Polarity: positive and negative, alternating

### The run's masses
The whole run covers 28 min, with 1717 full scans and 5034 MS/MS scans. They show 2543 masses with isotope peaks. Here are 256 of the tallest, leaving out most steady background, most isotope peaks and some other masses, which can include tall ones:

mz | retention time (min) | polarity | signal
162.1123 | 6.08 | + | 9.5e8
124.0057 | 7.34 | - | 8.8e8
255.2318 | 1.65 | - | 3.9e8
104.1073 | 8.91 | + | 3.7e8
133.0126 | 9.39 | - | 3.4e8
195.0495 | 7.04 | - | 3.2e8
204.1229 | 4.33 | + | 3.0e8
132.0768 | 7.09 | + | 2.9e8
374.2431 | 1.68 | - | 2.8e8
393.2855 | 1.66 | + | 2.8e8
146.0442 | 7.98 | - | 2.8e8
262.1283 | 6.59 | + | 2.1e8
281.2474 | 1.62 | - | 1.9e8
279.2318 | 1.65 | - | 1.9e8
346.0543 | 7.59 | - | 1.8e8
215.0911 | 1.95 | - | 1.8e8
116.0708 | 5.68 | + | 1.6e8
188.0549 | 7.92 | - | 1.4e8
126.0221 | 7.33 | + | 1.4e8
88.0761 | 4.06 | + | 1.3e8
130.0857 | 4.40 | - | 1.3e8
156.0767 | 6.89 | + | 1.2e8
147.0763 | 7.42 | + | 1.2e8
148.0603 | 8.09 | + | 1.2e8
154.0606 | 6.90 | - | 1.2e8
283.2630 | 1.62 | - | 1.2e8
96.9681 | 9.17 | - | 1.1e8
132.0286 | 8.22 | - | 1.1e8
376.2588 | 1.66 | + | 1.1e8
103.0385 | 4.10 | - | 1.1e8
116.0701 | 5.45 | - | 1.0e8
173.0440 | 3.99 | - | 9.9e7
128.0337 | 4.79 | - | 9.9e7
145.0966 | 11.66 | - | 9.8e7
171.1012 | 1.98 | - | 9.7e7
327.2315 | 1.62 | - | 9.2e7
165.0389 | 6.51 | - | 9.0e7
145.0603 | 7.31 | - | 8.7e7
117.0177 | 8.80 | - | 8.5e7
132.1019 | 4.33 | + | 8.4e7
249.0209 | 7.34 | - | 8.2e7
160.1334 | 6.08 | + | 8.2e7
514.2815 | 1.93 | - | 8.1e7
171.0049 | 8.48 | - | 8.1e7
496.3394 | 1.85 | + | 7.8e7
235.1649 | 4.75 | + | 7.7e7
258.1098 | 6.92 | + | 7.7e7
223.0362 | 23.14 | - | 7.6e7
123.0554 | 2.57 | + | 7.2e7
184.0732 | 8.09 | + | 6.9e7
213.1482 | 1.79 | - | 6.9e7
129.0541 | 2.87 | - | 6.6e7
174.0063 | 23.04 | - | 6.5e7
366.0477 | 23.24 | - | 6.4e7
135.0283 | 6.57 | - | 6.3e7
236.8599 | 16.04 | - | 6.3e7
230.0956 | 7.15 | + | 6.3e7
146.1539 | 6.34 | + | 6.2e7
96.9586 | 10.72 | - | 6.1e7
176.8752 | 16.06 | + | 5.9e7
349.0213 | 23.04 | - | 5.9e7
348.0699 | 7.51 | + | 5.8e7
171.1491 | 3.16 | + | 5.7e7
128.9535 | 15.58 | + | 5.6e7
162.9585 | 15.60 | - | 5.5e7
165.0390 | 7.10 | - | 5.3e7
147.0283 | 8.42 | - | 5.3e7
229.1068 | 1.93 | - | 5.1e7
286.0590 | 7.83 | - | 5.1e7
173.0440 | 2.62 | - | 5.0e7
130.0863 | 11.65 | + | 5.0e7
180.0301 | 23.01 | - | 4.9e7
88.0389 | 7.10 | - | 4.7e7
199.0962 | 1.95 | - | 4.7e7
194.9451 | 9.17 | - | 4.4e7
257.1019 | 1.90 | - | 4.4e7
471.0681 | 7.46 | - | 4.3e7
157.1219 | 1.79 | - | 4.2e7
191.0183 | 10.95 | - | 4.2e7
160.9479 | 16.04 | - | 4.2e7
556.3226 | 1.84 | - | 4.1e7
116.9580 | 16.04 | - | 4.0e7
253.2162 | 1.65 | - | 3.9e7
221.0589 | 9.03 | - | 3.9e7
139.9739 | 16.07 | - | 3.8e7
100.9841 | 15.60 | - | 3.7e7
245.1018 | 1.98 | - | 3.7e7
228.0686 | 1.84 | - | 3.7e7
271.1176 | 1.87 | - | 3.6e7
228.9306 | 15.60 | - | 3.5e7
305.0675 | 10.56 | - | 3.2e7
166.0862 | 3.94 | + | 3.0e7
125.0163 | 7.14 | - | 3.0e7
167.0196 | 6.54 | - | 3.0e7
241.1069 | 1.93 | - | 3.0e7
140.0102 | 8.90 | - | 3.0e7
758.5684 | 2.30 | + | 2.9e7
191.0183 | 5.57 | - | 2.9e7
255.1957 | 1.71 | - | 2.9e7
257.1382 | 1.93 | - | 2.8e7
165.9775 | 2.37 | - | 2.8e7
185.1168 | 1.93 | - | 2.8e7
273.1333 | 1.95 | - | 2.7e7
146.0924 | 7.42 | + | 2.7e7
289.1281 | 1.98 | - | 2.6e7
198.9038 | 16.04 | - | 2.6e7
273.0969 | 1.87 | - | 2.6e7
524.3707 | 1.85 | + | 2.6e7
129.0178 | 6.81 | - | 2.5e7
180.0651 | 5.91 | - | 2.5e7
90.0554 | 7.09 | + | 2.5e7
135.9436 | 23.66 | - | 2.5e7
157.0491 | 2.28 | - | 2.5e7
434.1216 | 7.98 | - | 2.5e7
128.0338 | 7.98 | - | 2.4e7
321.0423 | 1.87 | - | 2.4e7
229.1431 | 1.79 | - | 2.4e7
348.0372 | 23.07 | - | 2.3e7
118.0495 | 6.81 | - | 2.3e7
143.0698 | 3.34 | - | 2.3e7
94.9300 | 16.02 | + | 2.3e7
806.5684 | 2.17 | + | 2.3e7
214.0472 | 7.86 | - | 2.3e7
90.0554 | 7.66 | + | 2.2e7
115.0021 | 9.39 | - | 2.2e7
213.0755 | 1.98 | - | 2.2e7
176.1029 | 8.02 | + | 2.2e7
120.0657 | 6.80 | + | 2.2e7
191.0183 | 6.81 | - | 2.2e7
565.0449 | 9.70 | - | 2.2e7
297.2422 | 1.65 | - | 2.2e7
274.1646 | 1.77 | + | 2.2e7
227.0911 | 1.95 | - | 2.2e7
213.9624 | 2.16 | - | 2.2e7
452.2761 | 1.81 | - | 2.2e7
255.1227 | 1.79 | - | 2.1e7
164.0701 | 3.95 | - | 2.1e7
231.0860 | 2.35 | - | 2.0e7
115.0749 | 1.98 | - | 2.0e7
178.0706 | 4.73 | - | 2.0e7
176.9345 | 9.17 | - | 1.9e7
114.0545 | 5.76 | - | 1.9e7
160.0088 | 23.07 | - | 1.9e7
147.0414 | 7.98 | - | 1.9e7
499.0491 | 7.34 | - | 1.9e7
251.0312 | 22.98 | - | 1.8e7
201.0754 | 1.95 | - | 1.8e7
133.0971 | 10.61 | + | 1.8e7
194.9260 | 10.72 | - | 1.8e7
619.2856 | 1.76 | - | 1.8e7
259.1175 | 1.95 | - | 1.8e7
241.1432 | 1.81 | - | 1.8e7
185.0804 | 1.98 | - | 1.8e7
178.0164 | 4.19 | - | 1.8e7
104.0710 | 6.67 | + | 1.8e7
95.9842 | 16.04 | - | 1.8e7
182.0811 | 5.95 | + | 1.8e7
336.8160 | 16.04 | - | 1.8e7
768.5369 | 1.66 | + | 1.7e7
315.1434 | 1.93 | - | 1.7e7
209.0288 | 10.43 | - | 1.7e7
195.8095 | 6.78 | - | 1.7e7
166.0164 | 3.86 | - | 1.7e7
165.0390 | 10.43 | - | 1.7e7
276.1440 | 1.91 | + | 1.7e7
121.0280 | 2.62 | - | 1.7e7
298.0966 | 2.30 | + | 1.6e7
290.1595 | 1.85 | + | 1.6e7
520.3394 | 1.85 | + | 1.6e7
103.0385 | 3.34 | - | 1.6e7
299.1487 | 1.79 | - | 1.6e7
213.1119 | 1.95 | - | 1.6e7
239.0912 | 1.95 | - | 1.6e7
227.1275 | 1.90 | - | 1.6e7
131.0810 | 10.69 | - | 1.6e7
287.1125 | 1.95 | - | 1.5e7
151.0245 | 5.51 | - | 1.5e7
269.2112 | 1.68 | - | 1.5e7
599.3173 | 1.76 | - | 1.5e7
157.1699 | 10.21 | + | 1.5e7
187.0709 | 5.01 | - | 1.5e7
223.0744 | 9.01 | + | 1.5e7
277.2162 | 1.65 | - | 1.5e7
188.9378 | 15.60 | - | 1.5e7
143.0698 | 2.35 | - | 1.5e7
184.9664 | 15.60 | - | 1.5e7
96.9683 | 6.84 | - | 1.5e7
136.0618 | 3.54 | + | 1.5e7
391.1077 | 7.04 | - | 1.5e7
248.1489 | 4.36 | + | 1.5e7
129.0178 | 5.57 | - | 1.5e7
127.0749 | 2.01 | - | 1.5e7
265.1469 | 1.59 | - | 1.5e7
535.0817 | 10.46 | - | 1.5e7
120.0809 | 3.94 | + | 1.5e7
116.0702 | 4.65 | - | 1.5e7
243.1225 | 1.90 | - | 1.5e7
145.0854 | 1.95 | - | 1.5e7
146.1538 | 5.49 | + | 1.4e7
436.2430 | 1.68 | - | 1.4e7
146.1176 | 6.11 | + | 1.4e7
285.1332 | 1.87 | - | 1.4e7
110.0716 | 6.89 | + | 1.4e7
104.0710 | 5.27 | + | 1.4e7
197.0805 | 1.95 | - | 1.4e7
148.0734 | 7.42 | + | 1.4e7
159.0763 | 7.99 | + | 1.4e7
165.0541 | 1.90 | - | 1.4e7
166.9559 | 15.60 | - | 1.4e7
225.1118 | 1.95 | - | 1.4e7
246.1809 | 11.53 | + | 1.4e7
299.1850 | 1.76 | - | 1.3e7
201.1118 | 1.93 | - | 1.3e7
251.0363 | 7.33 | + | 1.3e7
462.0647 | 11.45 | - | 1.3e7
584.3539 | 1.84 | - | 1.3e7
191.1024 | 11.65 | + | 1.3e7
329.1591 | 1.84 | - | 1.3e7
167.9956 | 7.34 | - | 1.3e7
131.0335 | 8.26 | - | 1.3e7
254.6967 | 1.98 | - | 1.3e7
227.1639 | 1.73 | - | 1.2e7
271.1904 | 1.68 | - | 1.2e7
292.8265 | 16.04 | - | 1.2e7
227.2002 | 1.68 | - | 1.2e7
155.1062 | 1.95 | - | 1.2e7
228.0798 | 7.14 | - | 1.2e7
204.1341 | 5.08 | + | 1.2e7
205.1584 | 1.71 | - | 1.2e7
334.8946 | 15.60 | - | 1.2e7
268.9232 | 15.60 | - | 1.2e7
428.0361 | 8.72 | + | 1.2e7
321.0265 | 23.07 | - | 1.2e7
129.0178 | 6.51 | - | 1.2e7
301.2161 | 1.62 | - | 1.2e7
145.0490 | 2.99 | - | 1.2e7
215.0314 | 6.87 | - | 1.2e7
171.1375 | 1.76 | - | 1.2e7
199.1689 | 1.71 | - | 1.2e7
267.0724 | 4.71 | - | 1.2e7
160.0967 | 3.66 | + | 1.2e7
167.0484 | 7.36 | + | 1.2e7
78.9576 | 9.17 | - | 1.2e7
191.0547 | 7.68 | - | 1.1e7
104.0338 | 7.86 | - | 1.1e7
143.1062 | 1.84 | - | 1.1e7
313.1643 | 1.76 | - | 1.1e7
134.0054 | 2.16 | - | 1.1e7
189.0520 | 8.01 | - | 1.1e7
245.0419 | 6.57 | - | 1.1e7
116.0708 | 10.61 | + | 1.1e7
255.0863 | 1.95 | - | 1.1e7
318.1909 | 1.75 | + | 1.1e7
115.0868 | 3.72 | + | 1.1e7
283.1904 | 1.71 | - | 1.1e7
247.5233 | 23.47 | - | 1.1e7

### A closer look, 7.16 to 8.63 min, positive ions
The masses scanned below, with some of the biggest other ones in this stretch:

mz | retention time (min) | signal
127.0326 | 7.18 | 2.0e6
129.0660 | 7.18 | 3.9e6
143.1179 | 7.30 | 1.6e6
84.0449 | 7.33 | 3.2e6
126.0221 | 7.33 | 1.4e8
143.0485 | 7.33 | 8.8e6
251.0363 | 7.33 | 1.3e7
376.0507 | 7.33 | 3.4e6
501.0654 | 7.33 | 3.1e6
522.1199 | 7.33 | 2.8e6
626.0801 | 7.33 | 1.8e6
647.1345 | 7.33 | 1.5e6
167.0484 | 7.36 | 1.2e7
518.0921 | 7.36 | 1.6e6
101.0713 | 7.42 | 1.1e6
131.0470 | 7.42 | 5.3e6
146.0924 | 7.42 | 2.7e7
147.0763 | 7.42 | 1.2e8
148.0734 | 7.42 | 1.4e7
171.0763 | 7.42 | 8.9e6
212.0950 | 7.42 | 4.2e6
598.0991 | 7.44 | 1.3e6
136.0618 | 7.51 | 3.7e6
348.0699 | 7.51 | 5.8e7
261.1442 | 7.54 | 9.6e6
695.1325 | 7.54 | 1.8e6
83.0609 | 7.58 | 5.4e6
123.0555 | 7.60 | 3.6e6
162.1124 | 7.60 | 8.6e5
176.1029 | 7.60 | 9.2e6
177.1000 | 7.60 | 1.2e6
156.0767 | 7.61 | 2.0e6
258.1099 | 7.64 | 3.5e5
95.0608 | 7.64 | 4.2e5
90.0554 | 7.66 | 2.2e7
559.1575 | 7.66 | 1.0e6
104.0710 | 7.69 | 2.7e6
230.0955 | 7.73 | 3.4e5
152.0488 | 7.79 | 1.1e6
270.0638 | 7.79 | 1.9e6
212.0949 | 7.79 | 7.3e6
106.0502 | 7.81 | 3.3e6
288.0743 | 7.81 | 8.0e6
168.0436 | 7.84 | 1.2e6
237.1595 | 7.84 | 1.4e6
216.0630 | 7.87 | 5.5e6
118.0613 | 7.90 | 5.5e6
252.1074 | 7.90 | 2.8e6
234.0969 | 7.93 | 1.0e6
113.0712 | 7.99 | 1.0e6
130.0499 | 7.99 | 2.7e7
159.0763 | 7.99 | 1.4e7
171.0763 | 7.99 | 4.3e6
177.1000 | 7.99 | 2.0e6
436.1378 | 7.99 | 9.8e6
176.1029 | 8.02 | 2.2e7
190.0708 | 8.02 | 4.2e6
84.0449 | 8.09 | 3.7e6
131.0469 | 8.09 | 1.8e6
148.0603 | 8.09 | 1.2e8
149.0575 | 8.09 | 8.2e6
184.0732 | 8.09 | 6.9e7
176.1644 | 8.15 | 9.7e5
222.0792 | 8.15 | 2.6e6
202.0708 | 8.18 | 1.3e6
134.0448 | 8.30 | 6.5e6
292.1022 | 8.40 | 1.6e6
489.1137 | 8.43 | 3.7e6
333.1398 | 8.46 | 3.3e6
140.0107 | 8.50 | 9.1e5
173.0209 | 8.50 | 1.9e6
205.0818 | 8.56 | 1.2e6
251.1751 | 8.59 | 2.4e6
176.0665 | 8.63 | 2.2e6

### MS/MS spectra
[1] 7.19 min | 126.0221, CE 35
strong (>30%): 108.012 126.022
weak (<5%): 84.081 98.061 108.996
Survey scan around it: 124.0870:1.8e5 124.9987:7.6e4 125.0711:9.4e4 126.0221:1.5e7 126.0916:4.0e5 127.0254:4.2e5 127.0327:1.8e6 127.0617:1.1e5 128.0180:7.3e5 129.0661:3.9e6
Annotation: The ion is C2H8NO3S+. Class: Organic sulfonic acids and derivatives. Possibly formed in the source.
Assigned peaks: 126.022 C2H8NO3S+ precursor; 108.996 C2H5O3S+ (NH3 lost); 108.012 C2H6NO2S+ (H2O lost)

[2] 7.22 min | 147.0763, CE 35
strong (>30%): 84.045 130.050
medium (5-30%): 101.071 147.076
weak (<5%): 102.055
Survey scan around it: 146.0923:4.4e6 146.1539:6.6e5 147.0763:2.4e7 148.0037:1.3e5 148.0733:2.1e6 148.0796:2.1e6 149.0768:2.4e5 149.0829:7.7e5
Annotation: Best structure, with high confidence: Glutamine, NC(=O)CCC(N)C(=O)O (C5H10N2O3, [M+H]+). Class: Carboxylic acids and derivatives.
Assigned peaks: 147.076 C5H11N2O3+ precursor; 130.050 C5H8NO3+ (NH3 lost); 101.071 C4H9N2O+ (CH2O2 lost); 84.045 C4H6NO+ (CH5NO2 lost)
Structure candidates for C5H10N2O3 [M+H]+, most likely first: Glutamine, NC(=O)CCC(N)C(=O)O: 91%; none of these: 9%

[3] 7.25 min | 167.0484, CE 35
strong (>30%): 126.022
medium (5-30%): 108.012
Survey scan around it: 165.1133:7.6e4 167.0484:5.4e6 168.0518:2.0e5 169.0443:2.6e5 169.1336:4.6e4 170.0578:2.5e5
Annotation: The ion is C4H11N2O3S+. Class: Organic sulfonic acids and derivatives.
Assigned peaks: 126.022 C2H8NO3S+ (C2H3N lost); 108.012 C2H6NO2S+ (C2H5NO lost)

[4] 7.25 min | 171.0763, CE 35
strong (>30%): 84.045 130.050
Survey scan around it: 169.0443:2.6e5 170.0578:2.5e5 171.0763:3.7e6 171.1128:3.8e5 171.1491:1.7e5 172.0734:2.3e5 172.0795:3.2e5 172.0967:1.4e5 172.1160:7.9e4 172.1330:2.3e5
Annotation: The ion is C7H11N2O3+.
Assigned peaks: 130.050 C5H8NO3+ (C2H3N lost); 84.045 C4H6NO+ (C3H5NO2 lost)

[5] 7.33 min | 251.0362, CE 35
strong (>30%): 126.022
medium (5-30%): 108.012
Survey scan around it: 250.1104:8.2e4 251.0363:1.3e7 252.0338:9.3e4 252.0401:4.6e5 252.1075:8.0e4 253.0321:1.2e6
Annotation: The ion is C4H15N2O6S2+.
Assigned peaks: 126.022 C2H8NO3S+; 108.012 C2H6NO2S+

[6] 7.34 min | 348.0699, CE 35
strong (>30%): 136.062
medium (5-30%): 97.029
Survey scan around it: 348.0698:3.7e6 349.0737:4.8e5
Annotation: Likely adenosine 5'-monophosphate, Nc1ncnc2c1ncn2C1OC(COP(=O)(O)O)C(O)C1O (C10H14N5O7P, [M+H]+). Class: Purine nucleotides.
Assigned peaks: 97.029 C5H5O2+
Structure candidates for C10H14N5O7P [M+H]+, most likely first: adenosine 5'-monophosphate, Nc1ncnc2c1ncn2C1OC(COP(=O)(O)O)C(O)C1O: 78%; 2'-Adenylic acid, Nc1ncnc2c1ncn2C1OC(CO)C(O)C1OP(=O)(O)O: 4%; none of these: 18%

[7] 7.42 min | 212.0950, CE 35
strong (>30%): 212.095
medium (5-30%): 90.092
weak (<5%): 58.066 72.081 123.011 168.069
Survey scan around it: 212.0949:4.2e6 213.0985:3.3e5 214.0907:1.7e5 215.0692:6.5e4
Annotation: The ion is C7H18NO4S+. Class: Organic sulfonic acids and derivatives.
Assigned peaks: 212.095 C7H18NO4S+ precursor; 168.069 C5H14NO3S+ (C2H4O lost); 123.011 C3H7O3S+ (C4H11NO lost); 90.092 C4H12NO+; 72.081 C4H10N+; 58.066 C3H8N+

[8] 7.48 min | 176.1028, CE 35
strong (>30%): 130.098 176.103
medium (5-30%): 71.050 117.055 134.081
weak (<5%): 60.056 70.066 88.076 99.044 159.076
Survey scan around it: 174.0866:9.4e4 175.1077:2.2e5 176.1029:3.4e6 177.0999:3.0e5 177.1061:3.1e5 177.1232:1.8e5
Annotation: [M+H]+ of C6H13N3O3; best candidate, uncertain: 5-Guanidino-2-hydroxypentanoic acid, N=C(N)NCCCC(O)C(=O)O.
Assigned peaks: 176.103 C6H14N3O3+ precursor; 159.076 C6H11N2O3+ (NH3 lost); 134.081 C5H12NO3+ (CH2N2 lost); 130.098 C5H12N3O+ (CH2O2 lost); 117.055 C5H9O3+ (CH5N3 lost); 71.050 C4H7O+; 70.066 C4H8N+
Structure candidates for C6H13N3O3 [M+H]+, most likely first: 5-Guanidino-2-hydroxypentanoic acid, N=C(N)NCCCC(O)C(=O)O: 62%; none of these: 38%

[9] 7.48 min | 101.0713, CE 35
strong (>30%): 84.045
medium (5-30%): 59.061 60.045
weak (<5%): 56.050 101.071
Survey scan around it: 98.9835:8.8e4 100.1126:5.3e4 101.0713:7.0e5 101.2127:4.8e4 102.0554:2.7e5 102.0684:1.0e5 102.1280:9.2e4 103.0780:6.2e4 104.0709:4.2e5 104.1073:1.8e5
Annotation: The ion is C4H9N2O+.
Assigned peaks: 101.071 C4H9N2O+ precursor; 84.045 C4H6NO+ (NH3 lost); 60.045 C2H6NO+ (C2H3N lost); 59.061 C2H7N2+ (C2H2O lost); 56.050 C3H6N+ (CH3NO lost)

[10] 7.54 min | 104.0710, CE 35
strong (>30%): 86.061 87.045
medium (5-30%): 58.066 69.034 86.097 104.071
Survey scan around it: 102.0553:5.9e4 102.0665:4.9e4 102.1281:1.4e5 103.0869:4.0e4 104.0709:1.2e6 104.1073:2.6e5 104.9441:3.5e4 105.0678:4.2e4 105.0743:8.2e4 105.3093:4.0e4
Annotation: Likely gamma-Aminobutyric acid, NCCCC(=O)O (C4H9NO2, [M+H]+). Class: Carboxylic acids and derivatives.
Assigned peaks: 104.071 C4H10NO2+ precursor; 87.045 C4H7O2+ (NH3 lost); 86.061 C4H8NO+ (H2O lost); 69.034 C4H5O+ (H2O + NH3 lost); 58.066 C3H8N+ (CH2O2 lost)
Structure candidates for C4H9NO2 [M+H]+, most likely first: gamma-Aminobutyric acid, NCCCC(=O)O: 83%; none of these: 17%

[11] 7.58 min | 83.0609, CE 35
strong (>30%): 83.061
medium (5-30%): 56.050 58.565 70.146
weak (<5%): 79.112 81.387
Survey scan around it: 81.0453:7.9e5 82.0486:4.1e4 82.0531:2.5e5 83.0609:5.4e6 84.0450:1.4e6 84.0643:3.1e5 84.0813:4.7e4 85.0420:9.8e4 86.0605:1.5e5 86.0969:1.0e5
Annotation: The ion is C4H7N2+. Another ion of the same compound would help confirm this.

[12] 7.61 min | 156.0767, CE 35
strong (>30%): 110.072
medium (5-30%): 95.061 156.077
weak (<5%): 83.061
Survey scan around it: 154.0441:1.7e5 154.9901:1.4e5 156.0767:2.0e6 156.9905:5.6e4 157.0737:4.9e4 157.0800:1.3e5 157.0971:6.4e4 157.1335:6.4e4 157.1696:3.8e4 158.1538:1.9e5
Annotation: [M+H]+ of C6H9N3O2; best candidate, uncertain: histidine, NC(Cc1c[nH]cn1)C(=O)O. Class: Carboxylic acids and derivatives.
Assigned peaks: 156.077 C6H10N3O2+ precursor; 110.072 C5H8N3+ (CH2O2 lost); 95.061 C5H7N2+ (CH3NO2 lost)
Structure candidates for C6H9N3O2 [M+H]+, most likely first: histidine, NC(Cc1c[nH]cn1)C(=O)O: 61%; none of these: 39%

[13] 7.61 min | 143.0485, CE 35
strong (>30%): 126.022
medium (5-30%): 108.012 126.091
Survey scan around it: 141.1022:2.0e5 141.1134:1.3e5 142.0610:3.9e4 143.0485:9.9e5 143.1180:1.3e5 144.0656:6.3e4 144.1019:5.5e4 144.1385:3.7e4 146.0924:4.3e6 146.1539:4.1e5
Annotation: Likely Taurine, NCCS(=O)(=O)O (C2H7NO3S, [M+NH4]+).
Assigned peaks: 126.022 C2H8NO3S+ (NH3 lost); 108.012 C2H6NO2S+ (H2O + NH3 lost)
Structure candidates for C2H7NO3S [M+NH4]+, most likely first: Taurine, NCCS(=O)(=O)O: 77%; none of these: 23%

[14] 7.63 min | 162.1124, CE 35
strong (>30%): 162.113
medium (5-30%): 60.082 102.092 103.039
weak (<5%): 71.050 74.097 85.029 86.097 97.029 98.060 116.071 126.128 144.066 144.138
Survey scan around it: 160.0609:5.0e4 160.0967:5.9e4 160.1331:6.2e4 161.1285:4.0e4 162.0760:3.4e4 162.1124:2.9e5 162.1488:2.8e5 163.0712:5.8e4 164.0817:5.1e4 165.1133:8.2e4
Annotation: The ion is C7H16NO3+.
Assigned peaks: 162.113 C7H16NO3+ precursor; 116.071 C5H10NO2+ (C2H6O lost); 103.039 C4H7O3+ (C3H9N lost); 102.092 C5H12NO+ (C2H4O2 lost); 98.060 C5H8NO+; 86.097 C5H12N+ (C2H4O3 lost); 85.029 C4H5O2+; 74.097 C4H12N+ (C3H4O3 lost); 71.050 C4H7O+ (C3H9NO2 lost); 60.082 C3H10N+

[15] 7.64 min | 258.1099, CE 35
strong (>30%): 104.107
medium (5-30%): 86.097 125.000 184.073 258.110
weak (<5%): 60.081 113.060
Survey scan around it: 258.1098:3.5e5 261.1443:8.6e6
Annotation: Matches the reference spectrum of Glycero-3-phosphocholine. Formula C8H20NO6P, ion [M+H]+, structure C[N+](C)(C)CCOP(=O)([O-])OCC(O)CO. (Lipids and lipid-like molecules / Glycerophospholipids).
Assigned peaks: 258.110 C8H21NO6P+ precursor; 184.073 C5H15NO4P+ (C3H6O2 lost); 125.000 C2H6O4P+; 104.107 C5H14NO+; 86.097 C5H12N+; 60.081 C3H10N+

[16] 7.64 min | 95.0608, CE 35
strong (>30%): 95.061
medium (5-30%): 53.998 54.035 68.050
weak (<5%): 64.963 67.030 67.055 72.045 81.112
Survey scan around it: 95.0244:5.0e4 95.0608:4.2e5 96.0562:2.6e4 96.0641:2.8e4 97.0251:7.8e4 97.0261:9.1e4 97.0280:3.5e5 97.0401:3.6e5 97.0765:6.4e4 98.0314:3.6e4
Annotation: The ion is C5H7N2+.
Assigned peaks: 95.061 C5H7N2+ precursor; 68.050 C4H6N+ (HCN lost); 67.030 C3H3N2+ (C2H4 lost); 54.035 C3H4N+ (C2H3N lost)

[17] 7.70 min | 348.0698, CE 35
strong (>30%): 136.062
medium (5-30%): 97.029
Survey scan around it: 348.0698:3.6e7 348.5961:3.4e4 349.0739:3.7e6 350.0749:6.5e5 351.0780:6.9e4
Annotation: Likely adenosine 5'-monophosphate, Nc1ncnc2c1ncn2C1OC(COP(=O)(O)O)C(O)C1O (C10H14N5O7P, [M+H]+). Class: Purine nucleotides.
Assigned peaks: 97.029 C5H5O2+
Structure candidates for C10H14N5O7P [M+H]+, most likely first: adenosine 5'-monophosphate, Nc1ncnc2c1ncn2C1OC(COP(=O)(O)O)C(O)C1O: 78%; 2'-Adenylic acid, Nc1ncnc2c1ncn2C1OC(CO)C(O)C1OP(=O)(O)O: 4%; none of these: 18%

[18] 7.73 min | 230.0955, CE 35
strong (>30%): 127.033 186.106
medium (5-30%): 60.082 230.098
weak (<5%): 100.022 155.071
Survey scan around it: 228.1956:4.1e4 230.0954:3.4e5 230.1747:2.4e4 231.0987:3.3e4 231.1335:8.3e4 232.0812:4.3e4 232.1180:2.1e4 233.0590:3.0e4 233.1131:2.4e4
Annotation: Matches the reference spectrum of Ergothioneine. Formula C9H15N3O2S, ion [M+H]+, structure C[N+](C)(C)C(Cc1c[nH]c(=S)[nH]1)C(=O)[O-]. Belongs to Carboxylic acids and derivatives.
Assigned peaks: 230.098 C9H16N3O2S+ precursor; 186.106 C8H16N3S+ (CO2 lost); 127.033 C5H7N2S+; 100.022 C4H6NS+; 60.082 C3H10N+ protonated trimethylamine

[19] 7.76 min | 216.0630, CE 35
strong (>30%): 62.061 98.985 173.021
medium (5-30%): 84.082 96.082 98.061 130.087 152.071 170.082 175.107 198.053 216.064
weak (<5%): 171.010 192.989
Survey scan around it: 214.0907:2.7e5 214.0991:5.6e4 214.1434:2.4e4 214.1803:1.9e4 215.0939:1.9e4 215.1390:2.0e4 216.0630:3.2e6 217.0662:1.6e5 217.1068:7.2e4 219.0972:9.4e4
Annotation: Likely glycerol-3-phosphoethanolamine, NCCOP(=O)(O)OCC(O)CO (C5H14NO6P, [M+H]+). Class: Glycerophospholipids.
Assigned peaks: 216.064 C5H15NO6P+ precursor; 198.053 C5H13NO5P+ (H2O lost); 173.021 C3H10O6P+ (C2H5N lost); 98.985 H4O4P+; 98.061 C5H8NO+; 84.082 C5H10N+; 62.061 C2H8NO+
Structure candidates for C5H14NO6P [M+H]+, most likely first: glycerol-3-phosphoethanolamine, NCCOP(=O)(O)OCC(O)CO: 84%; none of these: 16%

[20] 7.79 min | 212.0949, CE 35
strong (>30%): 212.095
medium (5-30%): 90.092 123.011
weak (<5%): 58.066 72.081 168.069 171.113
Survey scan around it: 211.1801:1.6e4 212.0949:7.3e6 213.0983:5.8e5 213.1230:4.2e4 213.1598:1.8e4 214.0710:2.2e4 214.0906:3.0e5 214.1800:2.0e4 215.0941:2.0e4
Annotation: The ion is C7H18NO4S+. Class: Organic sulfonic acids and derivatives.
Assigned peaks: 212.095 C7H18NO4S+ precursor; 168.069 C5H14NO3S+ (C2H4O lost); 123.011 C3H7O3S+ (C4H11NO lost); 90.092 C4H12NO+; 72.081 C4H10N+; 58.066 C3H8N+

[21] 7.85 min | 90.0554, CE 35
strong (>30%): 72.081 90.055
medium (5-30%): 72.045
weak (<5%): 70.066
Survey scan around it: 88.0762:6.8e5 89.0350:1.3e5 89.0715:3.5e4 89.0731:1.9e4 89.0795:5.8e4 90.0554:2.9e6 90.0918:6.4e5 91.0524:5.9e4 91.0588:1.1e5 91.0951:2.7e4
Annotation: The ion is C3H8NO2+.

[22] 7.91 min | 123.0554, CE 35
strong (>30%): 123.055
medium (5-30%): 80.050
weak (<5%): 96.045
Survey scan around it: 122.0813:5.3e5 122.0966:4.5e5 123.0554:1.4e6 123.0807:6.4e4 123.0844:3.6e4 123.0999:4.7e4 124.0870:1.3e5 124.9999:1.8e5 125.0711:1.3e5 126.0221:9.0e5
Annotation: Likely Nicotinamide, NC(=O)c1cccnc1 (C6H6N2O, [M+H]+). Class: Pyridines and derivatives.
Assigned peaks: 123.055 C6H7N2O+ precursor; 96.045 C5H6NO+ (HCN lost); 80.050 C5H6N+ (HNCO lost)
Structure candidates for C6H6N2O [M+H]+, most likely first: Nicotinamide, NC(=O)c1cccnc1: 88%; Isonicotinamide, NC(=O)c1ccncc1: 8%; none of these: 4%

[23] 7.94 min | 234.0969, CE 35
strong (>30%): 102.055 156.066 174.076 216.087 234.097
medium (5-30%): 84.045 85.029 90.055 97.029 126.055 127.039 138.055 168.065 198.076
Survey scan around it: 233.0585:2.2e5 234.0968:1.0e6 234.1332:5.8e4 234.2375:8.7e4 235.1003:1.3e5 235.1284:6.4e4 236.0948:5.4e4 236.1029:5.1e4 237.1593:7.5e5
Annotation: The ion is C9H16NO6+. Class: Carboxylic acids and derivatives.
Assigned peaks: 234.097 C9H16NO6+ precursor; 216.087 C9H14NO5+ (H2O lost); 198.076 C9H12NO4+ (2 H2O lost); 174.076 C7H12NO4+ (C2H4O2 lost); 168.065 C8H10NO3+; 156.066 C7H10NO3+ (C2H6O3 lost); 138.055 C7H8NO2+; 127.039 C6H7O3+; 126.055 C6H8NO2+; 102.055 C4H8NO2+; 97.029 C5H5O2+; 90.055 C3H8NO2+; 85.029 C4H5O2+; 84.045 C4H6NO+

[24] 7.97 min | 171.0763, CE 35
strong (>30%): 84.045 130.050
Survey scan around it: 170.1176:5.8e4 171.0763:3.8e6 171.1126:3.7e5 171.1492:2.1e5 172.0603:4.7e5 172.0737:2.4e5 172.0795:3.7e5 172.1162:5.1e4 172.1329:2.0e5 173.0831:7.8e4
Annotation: The ion is C7H11N2O3+.
Assigned peaks: 130.050 C5H8NO3+ (C2H3N lost); 84.045 C4H6NO+ (C3H5NO2 lost)

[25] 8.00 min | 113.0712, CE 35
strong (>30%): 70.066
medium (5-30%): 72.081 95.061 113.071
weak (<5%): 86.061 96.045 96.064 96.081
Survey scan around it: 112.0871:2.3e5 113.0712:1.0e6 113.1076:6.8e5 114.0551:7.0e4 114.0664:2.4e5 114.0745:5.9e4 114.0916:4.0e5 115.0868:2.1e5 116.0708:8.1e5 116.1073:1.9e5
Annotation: Likely formula C5H8N2O ([M+H]+, ion C5H9N2O+).
Assigned peaks: 113.071 C5H9N2O+ precursor; 95.061 C5H7N2+ (H2O lost); 86.061 C4H8NO+ (HCN lost); 70.066 C4H8N+ (HNCO lost)

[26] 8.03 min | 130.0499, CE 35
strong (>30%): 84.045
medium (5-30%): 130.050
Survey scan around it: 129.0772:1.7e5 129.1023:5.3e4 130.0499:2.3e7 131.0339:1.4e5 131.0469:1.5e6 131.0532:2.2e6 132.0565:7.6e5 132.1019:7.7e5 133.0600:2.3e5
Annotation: The ion is C5H8NO3+. Possibly formed in the source.
Assigned peaks: 130.050 C5H8NO3+ precursor; 84.045 C4H6NO+ (CH2O2 lost)

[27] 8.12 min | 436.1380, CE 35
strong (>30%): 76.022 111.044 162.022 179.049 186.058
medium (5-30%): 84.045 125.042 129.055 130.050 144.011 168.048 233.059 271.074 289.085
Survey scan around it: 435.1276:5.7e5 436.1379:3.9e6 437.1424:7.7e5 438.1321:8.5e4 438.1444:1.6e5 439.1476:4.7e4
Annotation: Likely formula C16H25N3O9S ([M+H]+, ion C16H26N3O9S+). Class: Carboxylic acids and derivatives.
Assigned peaks: 233.059 C8H13N2O4S+; 186.058 C8H12NO2S+; 168.048 C8H10NOS+; 162.022 C5H8NO3S+; 144.011 C5H6NO2S+; 130.050 C5H8NO3+; 129.055 C6H9O3+; 125.042 C7H9S+; 111.044 C6H7O2+; 84.045 C4H6NO+; 76.022 C2H6NS+

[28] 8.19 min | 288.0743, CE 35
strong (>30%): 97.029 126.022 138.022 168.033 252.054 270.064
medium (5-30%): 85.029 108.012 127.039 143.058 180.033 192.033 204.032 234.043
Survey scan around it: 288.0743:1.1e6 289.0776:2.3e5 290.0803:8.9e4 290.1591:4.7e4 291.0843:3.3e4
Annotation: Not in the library, but it fragments like a known compound (O=S(=O)(O)CCNCC(O)C(O)C(O)CO) offset by +27.9949 = +CO. Ion C8H18NO8S+, neutral C8H17NO8S. The scaffold is a hypothesis.
Assigned peaks: 270.064 C8H16NO7S+ (H2O lost); 252.054 C8H14NO6S+ (2 H2O lost); 234.043 C8H12NO5S+ (3 H2O lost); 204.032 C7H10NO4S+; 192.033 C6H10NO4S+; 180.033 C5H10NO4S+; 168.033 C4H10NO4S+; 138.022 C3H8NO3S+; 127.039 C6H7O3+; 126.022 C2H8NO3S+; 108.012 C2H6NO2S+; 97.029 C5H5O2+

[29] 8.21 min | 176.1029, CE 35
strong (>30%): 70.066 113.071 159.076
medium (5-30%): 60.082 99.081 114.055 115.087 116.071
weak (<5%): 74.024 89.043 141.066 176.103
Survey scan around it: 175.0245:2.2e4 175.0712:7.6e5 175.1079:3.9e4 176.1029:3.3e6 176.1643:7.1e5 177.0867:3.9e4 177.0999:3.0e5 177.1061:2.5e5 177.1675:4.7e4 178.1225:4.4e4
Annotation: Level 2: Citrulline | C6H13N3O3 | [M+H]+ | NC(=O)NCCCC(N)C(=O)O. Compound class: Organic acids and derivatives > Carboxylic acids and derivatives.
Assigned peaks: 176.103 C6H14N3O3+ precursor; 159.076 C6H11N2O3+ (NH3 lost); 141.066 C6H9N2O2+ (H2O + NH3 lost); 116.071 C5H10NO2+ (*CCCC(N)C(=O)O); 115.087 C5H11N2O+ (CH3NO2 lost); 114.055 C5H8NO2+ (CH6N2O lost); 113.071 C5H9N2O+ (CH5NO2 lost); 70.066 C4H8N+

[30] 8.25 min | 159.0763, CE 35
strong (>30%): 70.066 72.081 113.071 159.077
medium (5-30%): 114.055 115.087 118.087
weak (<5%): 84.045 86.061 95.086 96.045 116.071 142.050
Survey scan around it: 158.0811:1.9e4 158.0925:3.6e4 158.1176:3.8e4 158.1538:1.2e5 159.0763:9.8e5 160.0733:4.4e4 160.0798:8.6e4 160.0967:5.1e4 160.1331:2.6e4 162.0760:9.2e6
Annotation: Comes out with scan 29, and together they fit one molecule, C6H13N3O3, as [M+H]+ there and [M+H-NH3]+ here. That would make the ion C6H11N2O3+.
Assigned peaks: 159.077 C6H11N2O3+ precursor; 116.071 C5H10NO2+ (HNCO lost); 115.087 C5H11N2O+ (CO2 lost); 114.055 C5H8NO2+ (CH3NO lost); 113.071 C5H9N2O+ (CH2O2 lost); 72.081 C4H10N+ (C2HNO3 lost); 70.066 C4H8N+ (C2H3NO3 lost)

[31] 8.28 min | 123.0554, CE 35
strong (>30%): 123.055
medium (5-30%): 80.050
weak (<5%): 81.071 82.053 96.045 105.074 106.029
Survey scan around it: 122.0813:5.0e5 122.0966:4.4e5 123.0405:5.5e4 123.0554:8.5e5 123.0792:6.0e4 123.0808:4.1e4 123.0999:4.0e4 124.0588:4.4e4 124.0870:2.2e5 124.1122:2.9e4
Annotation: [M+H]+ of C6H6N2O; a weak lead is Nicotinamide, NC(=O)c1cccnc1 or something close to it. Class: Pyridines and derivatives.
Assigned peaks: 123.055 C6H7N2O+ precursor; 106.029 C6H4NO+ (NH3 lost); 96.045 C5H6NO+ (HCN lost); 80.050 C5H6N+ (HNCO lost)
Structure candidates for C6H6N2O [M+H]+, most likely first: Nicotinamide, NC(=O)c1cccnc1: 44%; Isonicotinamide, NC(=O)c1ccncc1: 5%; none of these: 51%

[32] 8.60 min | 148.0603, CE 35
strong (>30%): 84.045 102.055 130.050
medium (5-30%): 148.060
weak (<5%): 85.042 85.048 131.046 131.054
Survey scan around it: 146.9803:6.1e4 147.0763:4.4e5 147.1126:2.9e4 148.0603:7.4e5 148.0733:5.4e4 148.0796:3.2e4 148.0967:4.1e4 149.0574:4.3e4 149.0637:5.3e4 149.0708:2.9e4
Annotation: Neutral formula C5H9NO4 ([M+H]+); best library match glutamic acid, SMILES NC(CCC(=O)O)C(=O)O. Compound class: Organic acids and derivatives / Carboxylic acids and derivatives.
Assigned peaks: 148.060 C5H10NO4+ precursor; 130.050 C5H8NO3+ (H2O lost); 102.055 C4H8NO2+ (CH2O2 lost); 84.045 C4H6NO+ (CH2O2 + H2O lost)

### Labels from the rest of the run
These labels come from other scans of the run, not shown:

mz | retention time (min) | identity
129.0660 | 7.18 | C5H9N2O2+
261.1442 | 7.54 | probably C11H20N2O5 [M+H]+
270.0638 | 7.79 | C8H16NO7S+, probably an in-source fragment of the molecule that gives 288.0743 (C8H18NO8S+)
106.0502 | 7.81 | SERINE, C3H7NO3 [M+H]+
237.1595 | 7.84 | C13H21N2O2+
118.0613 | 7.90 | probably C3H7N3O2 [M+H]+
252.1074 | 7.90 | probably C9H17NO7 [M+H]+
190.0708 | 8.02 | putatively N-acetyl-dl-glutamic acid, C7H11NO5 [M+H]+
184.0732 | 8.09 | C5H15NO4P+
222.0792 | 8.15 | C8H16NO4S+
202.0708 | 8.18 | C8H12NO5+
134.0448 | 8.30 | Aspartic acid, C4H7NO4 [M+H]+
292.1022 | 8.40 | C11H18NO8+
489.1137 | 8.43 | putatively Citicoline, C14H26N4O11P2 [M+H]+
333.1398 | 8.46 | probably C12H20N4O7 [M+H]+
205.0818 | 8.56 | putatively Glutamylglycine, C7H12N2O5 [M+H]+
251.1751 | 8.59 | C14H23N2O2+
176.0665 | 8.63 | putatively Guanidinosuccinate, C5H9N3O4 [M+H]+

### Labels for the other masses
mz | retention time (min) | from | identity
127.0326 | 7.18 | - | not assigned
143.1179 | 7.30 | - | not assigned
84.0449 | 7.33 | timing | probably an in-source fragment of the molecule that gives 147.0763 (Glutamine)
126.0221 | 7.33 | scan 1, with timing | probably [M+H]+ of the molecule that gives 143.0485 (likely Taurine)
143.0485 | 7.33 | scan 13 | likely Taurine, C2H7NO3S [M+NH4]+
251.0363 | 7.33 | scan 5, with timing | probably [2M+H]+ of the molecule that gives 143.0485 (likely Taurine)
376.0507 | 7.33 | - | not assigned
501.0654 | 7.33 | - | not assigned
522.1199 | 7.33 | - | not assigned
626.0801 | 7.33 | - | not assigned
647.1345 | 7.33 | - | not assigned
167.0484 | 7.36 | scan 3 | C4H11N2O3S+
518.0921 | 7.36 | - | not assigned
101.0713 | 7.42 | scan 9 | C4H9N2O+
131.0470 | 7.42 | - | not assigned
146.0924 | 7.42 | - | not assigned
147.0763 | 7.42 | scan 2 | Glutamine, C5H10N2O3 [M+H]+
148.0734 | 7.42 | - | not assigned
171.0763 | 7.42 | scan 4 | C7H11N2O3+
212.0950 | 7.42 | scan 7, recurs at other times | C7H18NO4S+ (perhaps background, or a peak's tail)
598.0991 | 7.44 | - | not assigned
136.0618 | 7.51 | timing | probably an in-source fragment of the molecule that gives 348.0699 (likely adenosine 5'-monophosphate)
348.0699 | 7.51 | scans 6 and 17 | likely adenosine 5'-monophosphate, C10H14N5O7P [M+H]+
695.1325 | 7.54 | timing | probably [2M+H]+ of the molecule that gives 348.0699 (likely adenosine 5'-monophosphate)
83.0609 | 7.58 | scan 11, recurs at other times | probably C4H7N2+ (perhaps background, or a peak's tail)
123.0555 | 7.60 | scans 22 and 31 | likely Nicotinamide, C6H6N2O [M+H]+
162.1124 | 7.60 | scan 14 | C7H16NO3+
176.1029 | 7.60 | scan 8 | tentatively 5-Guanidino-2-hydroxypentanoic acid, C6H13N3O3 [M+H]+
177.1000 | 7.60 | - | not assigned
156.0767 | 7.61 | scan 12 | tentatively histidine, C6H9N3O2 [M+H]+
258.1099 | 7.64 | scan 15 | putatively Glycero-3-phosphocholine, C8H20NO6P [M+H]+
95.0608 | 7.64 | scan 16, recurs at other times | C5H7N2+ (perhaps background, or a peak's tail)
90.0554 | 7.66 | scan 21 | probably C3H8NO2+
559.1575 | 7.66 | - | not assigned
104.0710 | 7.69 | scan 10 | likely gamma-Aminobutyric acid, C4H9NO2 [M+H]+
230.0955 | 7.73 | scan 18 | putatively Ergothioneine, C9H15N3O2S [M+H]+
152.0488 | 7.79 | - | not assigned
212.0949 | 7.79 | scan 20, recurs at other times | C7H18NO4S+ (perhaps background, or a peak's tail)
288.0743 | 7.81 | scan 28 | C8H18NO8S+
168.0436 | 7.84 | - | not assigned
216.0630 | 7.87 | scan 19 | likely glycerol-3-phosphoethanolamine, C5H14NO6P [M+H]+
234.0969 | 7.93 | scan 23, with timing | probably [M+H-H2O]+ of the molecule that gives 252.1074 (C9H17NO7)
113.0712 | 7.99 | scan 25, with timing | C5H9N2O+, probably an in-source fragment of the molecule that gives 176.1029 (putatively Citrulline)
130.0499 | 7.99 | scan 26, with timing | probably [M+H-H2O]+ of the molecule that gives 148.0603 (putatively glutamic acid)
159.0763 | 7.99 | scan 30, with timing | probably [M+H-NH3]+ of the molecule that gives 176.1029 (putatively Citrulline)
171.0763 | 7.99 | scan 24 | C7H11N2O3+
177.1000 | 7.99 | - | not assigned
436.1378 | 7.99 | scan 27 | probably C16H25N3O9S [M+H]+
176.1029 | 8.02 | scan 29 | putatively Citrulline, C6H13N3O3 [M+H]+
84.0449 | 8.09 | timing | probably an in-source fragment of the molecule that gives 148.0603 (putatively glutamic acid)
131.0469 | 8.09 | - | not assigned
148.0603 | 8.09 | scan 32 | putatively glutamic acid, C5H9NO4 [M+H]+
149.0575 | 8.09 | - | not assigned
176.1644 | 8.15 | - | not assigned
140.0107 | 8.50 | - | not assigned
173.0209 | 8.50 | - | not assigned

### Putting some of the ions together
- At 7.33 min, 3 masses probably come from one molecule, likely Taurine (C2H7NO3S): 143.0485 [M+NH4]+, 126.0221 [M+H]+ and 251.0363 [2M+H]+.
- At 7.42 min, 2 masses probably come from one molecule, Glutamine (C5H10N2O3): 147.0763 [M+H]+ and 84.0449 fragment.
- At 7.51 min, 3 masses probably come from one molecule, likely adenosine 5'-monophosphate (C10H14N5O7P): 348.0699 [M+H]+, 695.1325 [2M+H]+ and 136.0618 fragment.
- At 7.90 min, 2 masses probably come from one molecule, C9H17NO7: 252.1074 [M+H]+ and 234.0969 [M+H-H2O]+.
- At 8.02 min, 3 masses probably come from one molecule, putatively Citrulline (C6H13N3O3): 176.1029 [M+H]+, 159.0763 [M+H-NH3]+ and 113.0712 fragment.
- At 8.09 min, 3 masses probably come from one molecule, putatively glutamic acid (C5H9NO4): 148.0603 [M+H]+, 130.0499 [M+H-H2O]+ and 84.0449 fragment.